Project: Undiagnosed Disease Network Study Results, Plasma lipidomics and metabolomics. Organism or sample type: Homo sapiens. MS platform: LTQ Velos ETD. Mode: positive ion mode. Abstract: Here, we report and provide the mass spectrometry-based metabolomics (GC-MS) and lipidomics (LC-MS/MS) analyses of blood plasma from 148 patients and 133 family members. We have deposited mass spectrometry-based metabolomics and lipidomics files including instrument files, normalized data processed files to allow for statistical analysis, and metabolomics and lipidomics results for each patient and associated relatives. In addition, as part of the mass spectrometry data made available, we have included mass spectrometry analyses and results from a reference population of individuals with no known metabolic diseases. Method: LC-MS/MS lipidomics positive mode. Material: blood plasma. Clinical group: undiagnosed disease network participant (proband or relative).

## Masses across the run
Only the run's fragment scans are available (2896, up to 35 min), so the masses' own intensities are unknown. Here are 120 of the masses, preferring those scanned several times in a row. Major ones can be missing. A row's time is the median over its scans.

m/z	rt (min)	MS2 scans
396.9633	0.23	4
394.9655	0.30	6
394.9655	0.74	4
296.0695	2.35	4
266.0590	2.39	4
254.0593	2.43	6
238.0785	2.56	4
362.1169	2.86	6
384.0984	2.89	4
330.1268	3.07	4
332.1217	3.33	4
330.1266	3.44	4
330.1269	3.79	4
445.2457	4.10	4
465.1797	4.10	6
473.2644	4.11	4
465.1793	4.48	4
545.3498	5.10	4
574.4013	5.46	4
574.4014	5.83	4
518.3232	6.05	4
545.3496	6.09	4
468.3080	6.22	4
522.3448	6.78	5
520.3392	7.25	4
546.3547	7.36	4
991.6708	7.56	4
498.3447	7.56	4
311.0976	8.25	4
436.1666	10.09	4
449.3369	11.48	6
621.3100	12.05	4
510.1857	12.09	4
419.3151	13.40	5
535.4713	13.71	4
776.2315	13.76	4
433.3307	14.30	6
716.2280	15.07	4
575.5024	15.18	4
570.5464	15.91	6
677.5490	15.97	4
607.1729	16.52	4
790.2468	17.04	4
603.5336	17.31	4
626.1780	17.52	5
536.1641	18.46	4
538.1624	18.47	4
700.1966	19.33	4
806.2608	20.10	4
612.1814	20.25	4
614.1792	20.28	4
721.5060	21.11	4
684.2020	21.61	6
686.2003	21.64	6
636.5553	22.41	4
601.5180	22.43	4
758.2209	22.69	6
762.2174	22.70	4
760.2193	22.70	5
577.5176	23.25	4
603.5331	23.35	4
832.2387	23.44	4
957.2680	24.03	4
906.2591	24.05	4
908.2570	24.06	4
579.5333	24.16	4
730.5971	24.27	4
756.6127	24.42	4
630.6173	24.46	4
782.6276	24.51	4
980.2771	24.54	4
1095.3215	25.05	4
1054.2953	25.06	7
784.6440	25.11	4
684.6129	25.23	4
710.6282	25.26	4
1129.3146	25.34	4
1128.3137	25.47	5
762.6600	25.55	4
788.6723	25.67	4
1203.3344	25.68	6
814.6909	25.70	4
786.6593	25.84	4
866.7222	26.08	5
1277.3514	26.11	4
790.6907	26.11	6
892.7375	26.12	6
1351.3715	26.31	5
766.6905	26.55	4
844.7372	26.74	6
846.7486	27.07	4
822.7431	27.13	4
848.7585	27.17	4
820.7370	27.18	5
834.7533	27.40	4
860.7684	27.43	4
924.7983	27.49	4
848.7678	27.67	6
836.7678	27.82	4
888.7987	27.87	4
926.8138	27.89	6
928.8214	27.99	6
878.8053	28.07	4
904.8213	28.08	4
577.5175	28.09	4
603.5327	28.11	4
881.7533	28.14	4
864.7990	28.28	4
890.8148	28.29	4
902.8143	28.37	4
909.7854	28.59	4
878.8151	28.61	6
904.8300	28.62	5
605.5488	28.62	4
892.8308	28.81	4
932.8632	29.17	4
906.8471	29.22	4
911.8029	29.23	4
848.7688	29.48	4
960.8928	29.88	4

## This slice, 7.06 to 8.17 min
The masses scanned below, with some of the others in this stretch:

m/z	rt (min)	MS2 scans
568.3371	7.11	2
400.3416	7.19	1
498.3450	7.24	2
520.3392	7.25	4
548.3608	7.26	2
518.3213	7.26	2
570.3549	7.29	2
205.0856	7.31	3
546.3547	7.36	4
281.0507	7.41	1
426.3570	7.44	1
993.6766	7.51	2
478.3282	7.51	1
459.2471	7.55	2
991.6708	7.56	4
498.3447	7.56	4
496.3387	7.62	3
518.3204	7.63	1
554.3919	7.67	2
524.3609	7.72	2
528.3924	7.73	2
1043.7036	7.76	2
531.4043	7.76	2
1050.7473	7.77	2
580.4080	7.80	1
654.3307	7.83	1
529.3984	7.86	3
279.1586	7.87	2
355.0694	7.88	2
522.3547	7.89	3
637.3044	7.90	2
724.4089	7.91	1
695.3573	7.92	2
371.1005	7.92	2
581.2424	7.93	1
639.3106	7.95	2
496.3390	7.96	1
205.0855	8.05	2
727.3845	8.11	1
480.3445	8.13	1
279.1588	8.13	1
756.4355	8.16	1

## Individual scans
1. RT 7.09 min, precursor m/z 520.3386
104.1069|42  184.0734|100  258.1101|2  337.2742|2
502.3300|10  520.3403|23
Fragments are those of a lysophosphatidylcholine. Mass fits LPC 18:2, C26H50NO7P, as [M+H]+. Double-bond position and branching are not determined.
Peaks: 520.3403 = C26H51NO7P+ precursor | 502.3300 = C26H49NO6P+ | 184.0734 = C5H15NO4P+ | 104.1069 = C5H14NO+

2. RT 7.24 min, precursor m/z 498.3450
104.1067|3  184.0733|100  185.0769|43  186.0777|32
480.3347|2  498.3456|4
Best ion formula, uncertain: C24H51NO7P+. Confidence 0.88. Class: Glycerophospholipids. What was isolated is the M+2 isotope of that ion.

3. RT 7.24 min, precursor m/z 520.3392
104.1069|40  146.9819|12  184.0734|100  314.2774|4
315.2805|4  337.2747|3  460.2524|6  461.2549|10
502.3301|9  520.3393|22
A weak lead: LPC 18:2, C26H50NO7P, [M+H]+. Confidence 0.60.
Peaks: 520.3393 = C26H51NO7P+ precursor | 502.3301 = C26H49NO6P+ | 184.0734 = C5H15NO4P+ | 104.1069 = C5H14NO+

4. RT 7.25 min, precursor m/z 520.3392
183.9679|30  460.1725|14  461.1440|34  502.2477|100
Composition C26H51NO7P+; not identified further. A better scan would help confirm this. Much of the strong signal is not assigned to this ion.

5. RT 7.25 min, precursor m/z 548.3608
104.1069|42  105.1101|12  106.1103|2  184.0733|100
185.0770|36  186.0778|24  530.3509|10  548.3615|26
A weak lead: LPC 20:3, C28H52NO7P, [M+H]+. What was isolated is the M+2 isotope of that ion. Confidence 0.63.

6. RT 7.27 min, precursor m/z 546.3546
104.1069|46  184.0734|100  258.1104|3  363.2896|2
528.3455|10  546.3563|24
LPC 20:3, C28H52NO7P, [M+H]+; lysophosphatidylcholine by its class-specific fragments. Double-bond position and branching are not determined.
Peaks: 546.3563 = C28H53NO7P+ precursor | 528.3455 = C28H51NO6P+ | 184.0734 = C5H15NO4P+ | 104.1069 = C5H14NO+

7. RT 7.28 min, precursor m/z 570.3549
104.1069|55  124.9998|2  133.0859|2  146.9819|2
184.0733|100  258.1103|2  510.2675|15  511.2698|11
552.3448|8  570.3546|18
Lipid LPC 22:5 (C30H52NO7P, [M+H]+); chains and positions are not fixed. Confidence 0.91.
Peaks: 570.3546 = C30H53NO7P+ precursor | 552.3448 = C30H51NO6P+ | 184.0733 = C5H15NO4P+ | 104.1069 = C5H14NO+

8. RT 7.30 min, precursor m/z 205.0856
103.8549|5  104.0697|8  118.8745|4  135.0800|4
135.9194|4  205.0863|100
Best ion formula, uncertain: C12H13O3+. A better scan would help confirm this.

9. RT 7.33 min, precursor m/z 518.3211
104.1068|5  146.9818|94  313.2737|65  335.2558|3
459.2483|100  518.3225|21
A weak lead: LPC 16:0, C24H50NO7P, [M+Na]+. Confidence 0.64.
Peaks: 518.3225 = C24H50NNaO7P+ precursor | 459.2483 = C21H41NaO7P+ | 313.2737 = C19H37O3+ | 146.9818 = C2H5NaO4P+ | 104.1068 = C5H14NO+

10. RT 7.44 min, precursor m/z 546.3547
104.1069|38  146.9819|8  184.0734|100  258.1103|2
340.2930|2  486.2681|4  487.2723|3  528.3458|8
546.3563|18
Likely the lipid LPC 20:3 (C28H52NO7P, [M+H]+). Confidence 0.71.
Peaks: 546.3563 = C28H53NO7P+ precursor | 528.3458 = C28H51NO6P+ | 184.0734 = C5H15NO4P+ | 104.1069 = C5H14NO+

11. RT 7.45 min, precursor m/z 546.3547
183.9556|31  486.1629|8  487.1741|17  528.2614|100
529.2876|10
Composition C28H53NO7P+; not identified further. A better scan would help confirm this. Much of the strong signal is not assigned to this ion.

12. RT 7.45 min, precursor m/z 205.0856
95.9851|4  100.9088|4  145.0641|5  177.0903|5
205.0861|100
C12H13O3+; most likely C12H12O3 as [M+H]+. No structure assigned. Confidence 0.73.
Peaks: 205.0861 = C12H13O3+ precursor | 177.0903 = C11H13O2+ | 145.0641 = C10H9O+ | 95.9851 = C4O3+•

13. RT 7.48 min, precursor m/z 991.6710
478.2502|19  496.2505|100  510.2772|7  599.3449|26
Composition C48H101N2O14P2+; not identified further. A better scan would help confirm this.

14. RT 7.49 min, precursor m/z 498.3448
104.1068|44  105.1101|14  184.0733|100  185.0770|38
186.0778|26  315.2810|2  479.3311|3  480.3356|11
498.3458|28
Best ion formula, uncertain: C24H51NO7P+. What was isolated is the M+2 isotope of that ion. Confidence 0.85.

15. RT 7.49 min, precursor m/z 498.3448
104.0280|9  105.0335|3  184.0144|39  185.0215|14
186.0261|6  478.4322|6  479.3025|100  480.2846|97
Best ion formula, uncertain: C24H51NO7P+. What was isolated is the M+2 isotope of that ion.

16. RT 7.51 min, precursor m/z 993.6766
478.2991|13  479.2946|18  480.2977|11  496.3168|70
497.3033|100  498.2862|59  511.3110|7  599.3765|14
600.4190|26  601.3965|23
Best ion formula, uncertain: C48H101N2O14P2+. What was isolated is the M+2 isotope of that ion. Confidence 0.83.

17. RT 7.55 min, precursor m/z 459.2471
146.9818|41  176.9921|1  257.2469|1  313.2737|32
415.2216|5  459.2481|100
[M+Na]+ of C21H41O7P; a weak lead is C=COP(=O)(O)OCC(O)COC(=O)CCCCCCCCCCCCCCC or something close to it. Confidence 0.51.
Peaks: 459.2481 = C21H41NaO7P+ precursor | 415.2216 = C19H37NaO6P+ | 313.2737 = C19H37O3+ | 146.9818 = C2H5NaO4P+
Ranked candidates for C21H41O7P [M+Na]+: C=COP(=O)(O)OCC(O)COC(=O)CCCCCCCCCCCCCCC (25%) | CCCCCCCCCCCCCCCC(=O)OCC(O)COP1(=O)OCCO1 (in silico) (10%) | other (65%)

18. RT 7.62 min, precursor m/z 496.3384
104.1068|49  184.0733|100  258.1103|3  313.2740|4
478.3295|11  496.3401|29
lysophosphatidylcholine; LPC 16:0; C24H50NO7P; [M+H]+. Branching and the place of the chain on the backbone are not determined.
Peaks: 496.3401 = C24H51NO7P+ precursor | 478.3295 = C24H49NO6P+ | 184.0733 = C5H15NO4P+ | 104.1068 = C5H14NO+

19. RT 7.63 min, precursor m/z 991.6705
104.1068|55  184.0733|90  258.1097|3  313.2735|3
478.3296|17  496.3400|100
Appears at about the same time as scan 18, and the two masses fit one molecule, C24H50NO7P, as [M+H]+ there and [2M+H]+ here. The ion is then C48H101N2O14P2+.
Peaks: 184.0733 = C5H15NO4P+ | 104.1068 = C5H14NO+

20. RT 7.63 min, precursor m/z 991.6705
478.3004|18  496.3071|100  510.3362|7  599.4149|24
Elutes with scan 18, and the two masses fit one molecule, C24H50NO7P, as [M+H]+ there and [2M+H]+ here. So this ion is probably C48H101N2O14P2+.
Peaks: 496.3071 = C30H42NO5+

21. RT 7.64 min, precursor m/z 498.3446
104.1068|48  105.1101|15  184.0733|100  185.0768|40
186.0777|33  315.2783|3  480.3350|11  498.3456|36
Best ion formula, uncertain: C24H51NO7P+. What was isolated is the M+2 isotope of that ion. Confidence 0.73.

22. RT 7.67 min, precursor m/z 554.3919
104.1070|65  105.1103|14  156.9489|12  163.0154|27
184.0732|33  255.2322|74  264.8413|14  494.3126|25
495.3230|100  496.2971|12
Best ion formula, uncertain: C26H57N3O7P+. A better scan would help confirm this. Confidence 0.69.
Peaks: 255.2322 = C16H31O2+ | 184.0732 = C5H15NO4P+ | 163.0154 = C5H8O4P+ | 104.1070 = C5H14NO+

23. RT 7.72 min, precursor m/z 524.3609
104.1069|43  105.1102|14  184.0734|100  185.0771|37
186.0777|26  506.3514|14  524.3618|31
Composition C26H53NO7P+; not identified further. What was isolated is the M+2 isotope of that ion. Confidence 0.97.

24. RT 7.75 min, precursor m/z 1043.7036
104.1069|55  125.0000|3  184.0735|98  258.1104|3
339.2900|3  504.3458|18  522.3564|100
Composition C52H105N2O14P2+; not identified further. Confidence 0.99. Class: Glycerophospholipids.
Peaks: 184.0735 = C5H15NO4P+ | 104.1069 = C5H14NO+

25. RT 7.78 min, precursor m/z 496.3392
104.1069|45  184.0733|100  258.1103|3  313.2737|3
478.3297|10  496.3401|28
Lipid: LPC 16:0 (C24H50NO7P, [M+H]+).
Peaks: 496.3401 = C24H51NO7P+ precursor | 478.3297 = C24H49NO6P+ | 184.0733 = C5H15NO4P+ | 104.1069 = C5H14NO+

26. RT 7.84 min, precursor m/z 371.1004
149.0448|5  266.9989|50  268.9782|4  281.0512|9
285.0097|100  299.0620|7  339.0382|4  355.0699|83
Reads as siloxane background ion. A better scan would help confirm this. Confidence 0.93.

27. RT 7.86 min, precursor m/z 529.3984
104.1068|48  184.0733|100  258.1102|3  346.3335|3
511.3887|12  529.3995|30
Losses from the precursor: H2O to 511.3887. Tentative formulas, best first: C32H53N2O4+, score 0.83; C25H58N2O7P+, score 0.15. Top candidate: [M+H]+ of C32H52N2O4. Assuming C32H53N2O4+: fragment formulas: 511.3887 C32H51N2O3+, 104.1068 C5H14NO+.

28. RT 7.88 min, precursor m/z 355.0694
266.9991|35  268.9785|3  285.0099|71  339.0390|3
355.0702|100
Reads as siloxane background ion. Confidence 0.95.

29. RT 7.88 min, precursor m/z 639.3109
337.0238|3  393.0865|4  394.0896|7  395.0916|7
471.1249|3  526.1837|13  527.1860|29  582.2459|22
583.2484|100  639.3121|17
Losses from the precursor: C4H8 to 583.2484. Tentative formulas, best first: C31H47N2O12+, score 0.18.

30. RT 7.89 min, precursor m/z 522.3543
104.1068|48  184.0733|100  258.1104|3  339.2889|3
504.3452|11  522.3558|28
[M+H]+ of LPC 18:1, C26H52NO7P (rule-based lipid annotation). Double-bond position and branching are not determined.
Peaks: 522.3558 = C26H53NO7P+ precursor | 504.3452 = C26H51NO6P+ | 184.0733 = C5H15NO4P+ | 104.1068 = C5H14NO+

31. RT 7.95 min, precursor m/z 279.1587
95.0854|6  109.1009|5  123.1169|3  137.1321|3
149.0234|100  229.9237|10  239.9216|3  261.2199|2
[M+H]+ of C16H22O4; a weak lead is Dibutyl phthalate, CCCCOC(=O)c1ccccc1C(=O)OCCCC or something close to it. Confidence 0.51.
Peaks: 149.0234 = C8H5O3+ | 109.1009 = C8H13+ | 95.0854 = C7H11+

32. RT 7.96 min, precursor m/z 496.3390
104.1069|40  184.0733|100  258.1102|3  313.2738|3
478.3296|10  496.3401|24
[M+H]+ of LPC 16:0, C24H50NO7P (rule-based lipid annotation).
Peaks: 496.3401 = C24H51NO7P+ precursor | 478.3296 = C24H49NO6P+ | 184.0733 = C5H15NO4P+ | 104.1069 = C5H14NO+

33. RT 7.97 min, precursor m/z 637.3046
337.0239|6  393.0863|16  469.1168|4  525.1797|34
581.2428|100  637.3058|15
Best ion formula, uncertain: C33H51O8P2+. This ion alone may not settle the call. Confidence 0.70.
Peaks: 637.3058 = C33H51O8P2+ precursor | 581.2428 = C29H43O8P2+ | 525.1797 = C25H35O8P2+ | 469.1168 = C21H27O8P2+ | 393.0863 = C15H23O8P2+ | 337.0239 = C11H15O8P2+

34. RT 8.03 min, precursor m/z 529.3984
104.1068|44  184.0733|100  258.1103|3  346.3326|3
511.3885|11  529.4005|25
Losses from the precursor: H2O to 511.3885. Fragments with one fitting formula: 104.1068 C5H14NO+. Commonly read as 104.1068 (choline), though other structures fit. Tentative formulas, best first: C25H58N2O7P+, score 0.21.

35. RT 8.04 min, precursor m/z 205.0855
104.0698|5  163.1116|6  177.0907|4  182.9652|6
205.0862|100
Best ion formula, uncertain: C12H13O3+. A better scan would help confirm this.

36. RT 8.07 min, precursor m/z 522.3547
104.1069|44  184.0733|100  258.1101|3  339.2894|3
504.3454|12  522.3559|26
lysophosphatidylcholine; LPC 18:1; C26H52NO7P; [M+H]+. Double-bond position and branching are not determined.
Peaks: 522.3559 = C26H53NO7P+ precursor | 504.3454 = C26H51NO6P+ | 184.0733 = C5H15NO4P+ | 104.1069 = C5H14NO+

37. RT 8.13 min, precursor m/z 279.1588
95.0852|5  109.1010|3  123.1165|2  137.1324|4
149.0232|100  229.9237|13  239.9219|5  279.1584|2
[M+H]+ of C16H22O4; a weak lead is Dibutyl phthalate, CCCCOC(=O)c1ccccc1C(=O)OCCCC or something close to it. Confidence 0.50. Class: Benzene and substituted derivatives.
Peaks: 279.1584 = C16H23O4+ precursor | 149.0232 = C8H5O3+ | 95.0852 = C7H11+

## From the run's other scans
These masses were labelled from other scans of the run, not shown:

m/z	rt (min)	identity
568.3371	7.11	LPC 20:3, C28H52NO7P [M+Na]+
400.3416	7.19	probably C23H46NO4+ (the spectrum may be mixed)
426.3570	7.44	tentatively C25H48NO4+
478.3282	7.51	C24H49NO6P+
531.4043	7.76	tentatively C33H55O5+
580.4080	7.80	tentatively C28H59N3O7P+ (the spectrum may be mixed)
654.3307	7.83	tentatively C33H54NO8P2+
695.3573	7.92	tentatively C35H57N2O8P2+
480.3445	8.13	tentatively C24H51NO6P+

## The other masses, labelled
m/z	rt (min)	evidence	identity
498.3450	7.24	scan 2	perhaps an isotope peak of C24H51NO7P+
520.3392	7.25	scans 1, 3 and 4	LPC 18:2, C26H50NO7P [M+H]+
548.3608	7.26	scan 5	perhaps an isotope peak of C28H53NO7P+
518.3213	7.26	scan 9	tentatively LPC 16:0, C24H50NO7P [M+Na]+
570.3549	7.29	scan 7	LPC 22:5, C30H52NO7P [M+H]+
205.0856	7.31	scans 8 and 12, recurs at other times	probably C12H12O3 [M+H]+ (perhaps background, or a peak's tail)
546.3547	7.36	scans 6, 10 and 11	LPC 20:3, C28H52NO7P [M+H]+
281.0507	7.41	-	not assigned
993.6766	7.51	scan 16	perhaps an isotope peak of C48H101N2O14P2+
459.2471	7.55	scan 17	tentatively C=COP(=O)(O)OCC(O)COC(=O)CCCCCCCCCCCCCCC or an isomer, C21H41O7P [M+Na]+
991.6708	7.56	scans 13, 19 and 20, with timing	probably [2M+H]+ of the molecule that gives 496.3387 (LPC 16:0)
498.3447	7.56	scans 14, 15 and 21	perhaps an isotope peak of C24H51NO7P+
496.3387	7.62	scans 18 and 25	LPC 16:0, C24H50NO7P [M+H]+
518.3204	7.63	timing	probably [M+Na]+ of the molecule that gives 496.3387 (LPC 16:0)
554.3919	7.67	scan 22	tentatively C26H57N3O7P+
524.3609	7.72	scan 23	perhaps an isotope peak of C26H53NO7P+
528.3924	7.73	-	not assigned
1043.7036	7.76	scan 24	C52H105N2O14P2+
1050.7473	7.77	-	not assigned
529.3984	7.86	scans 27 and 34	not assigned
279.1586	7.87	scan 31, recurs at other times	tentatively Dibutyl phthalate or an isomer, C16H22O4 [M+H]+, usually a lab contaminant (perhaps background, or a peak's tail)
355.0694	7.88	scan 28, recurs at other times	probably a siloxane background ion (perhaps background, or a peak's tail)
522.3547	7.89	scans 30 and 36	LPC 18:1, C26H52NO7P [M+H]+
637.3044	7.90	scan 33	tentatively C33H51O8P2+
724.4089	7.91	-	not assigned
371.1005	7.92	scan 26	probably a siloxane background ion
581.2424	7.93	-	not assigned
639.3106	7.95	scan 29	not assigned
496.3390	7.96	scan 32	LPC 16:0, C24H50NO7P [M+H]+
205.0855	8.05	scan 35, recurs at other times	tentatively C12H13O3+ (perhaps background, or a peak's tail)
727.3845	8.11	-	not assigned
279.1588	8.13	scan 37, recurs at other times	tentatively Dibutyl phthalate or an isomer, C16H22O4 [M+H]+, usually a lab contaminant (perhaps background, or a peak's tail)
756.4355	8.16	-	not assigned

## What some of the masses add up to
- At 7.62 min, 3 masses probably come from one molecule, LPC 16:0 (C24H50NO7P): 496.3387 [M+H]+, 518.3204 [M+Na]+ and 991.6708 [2M+H]+.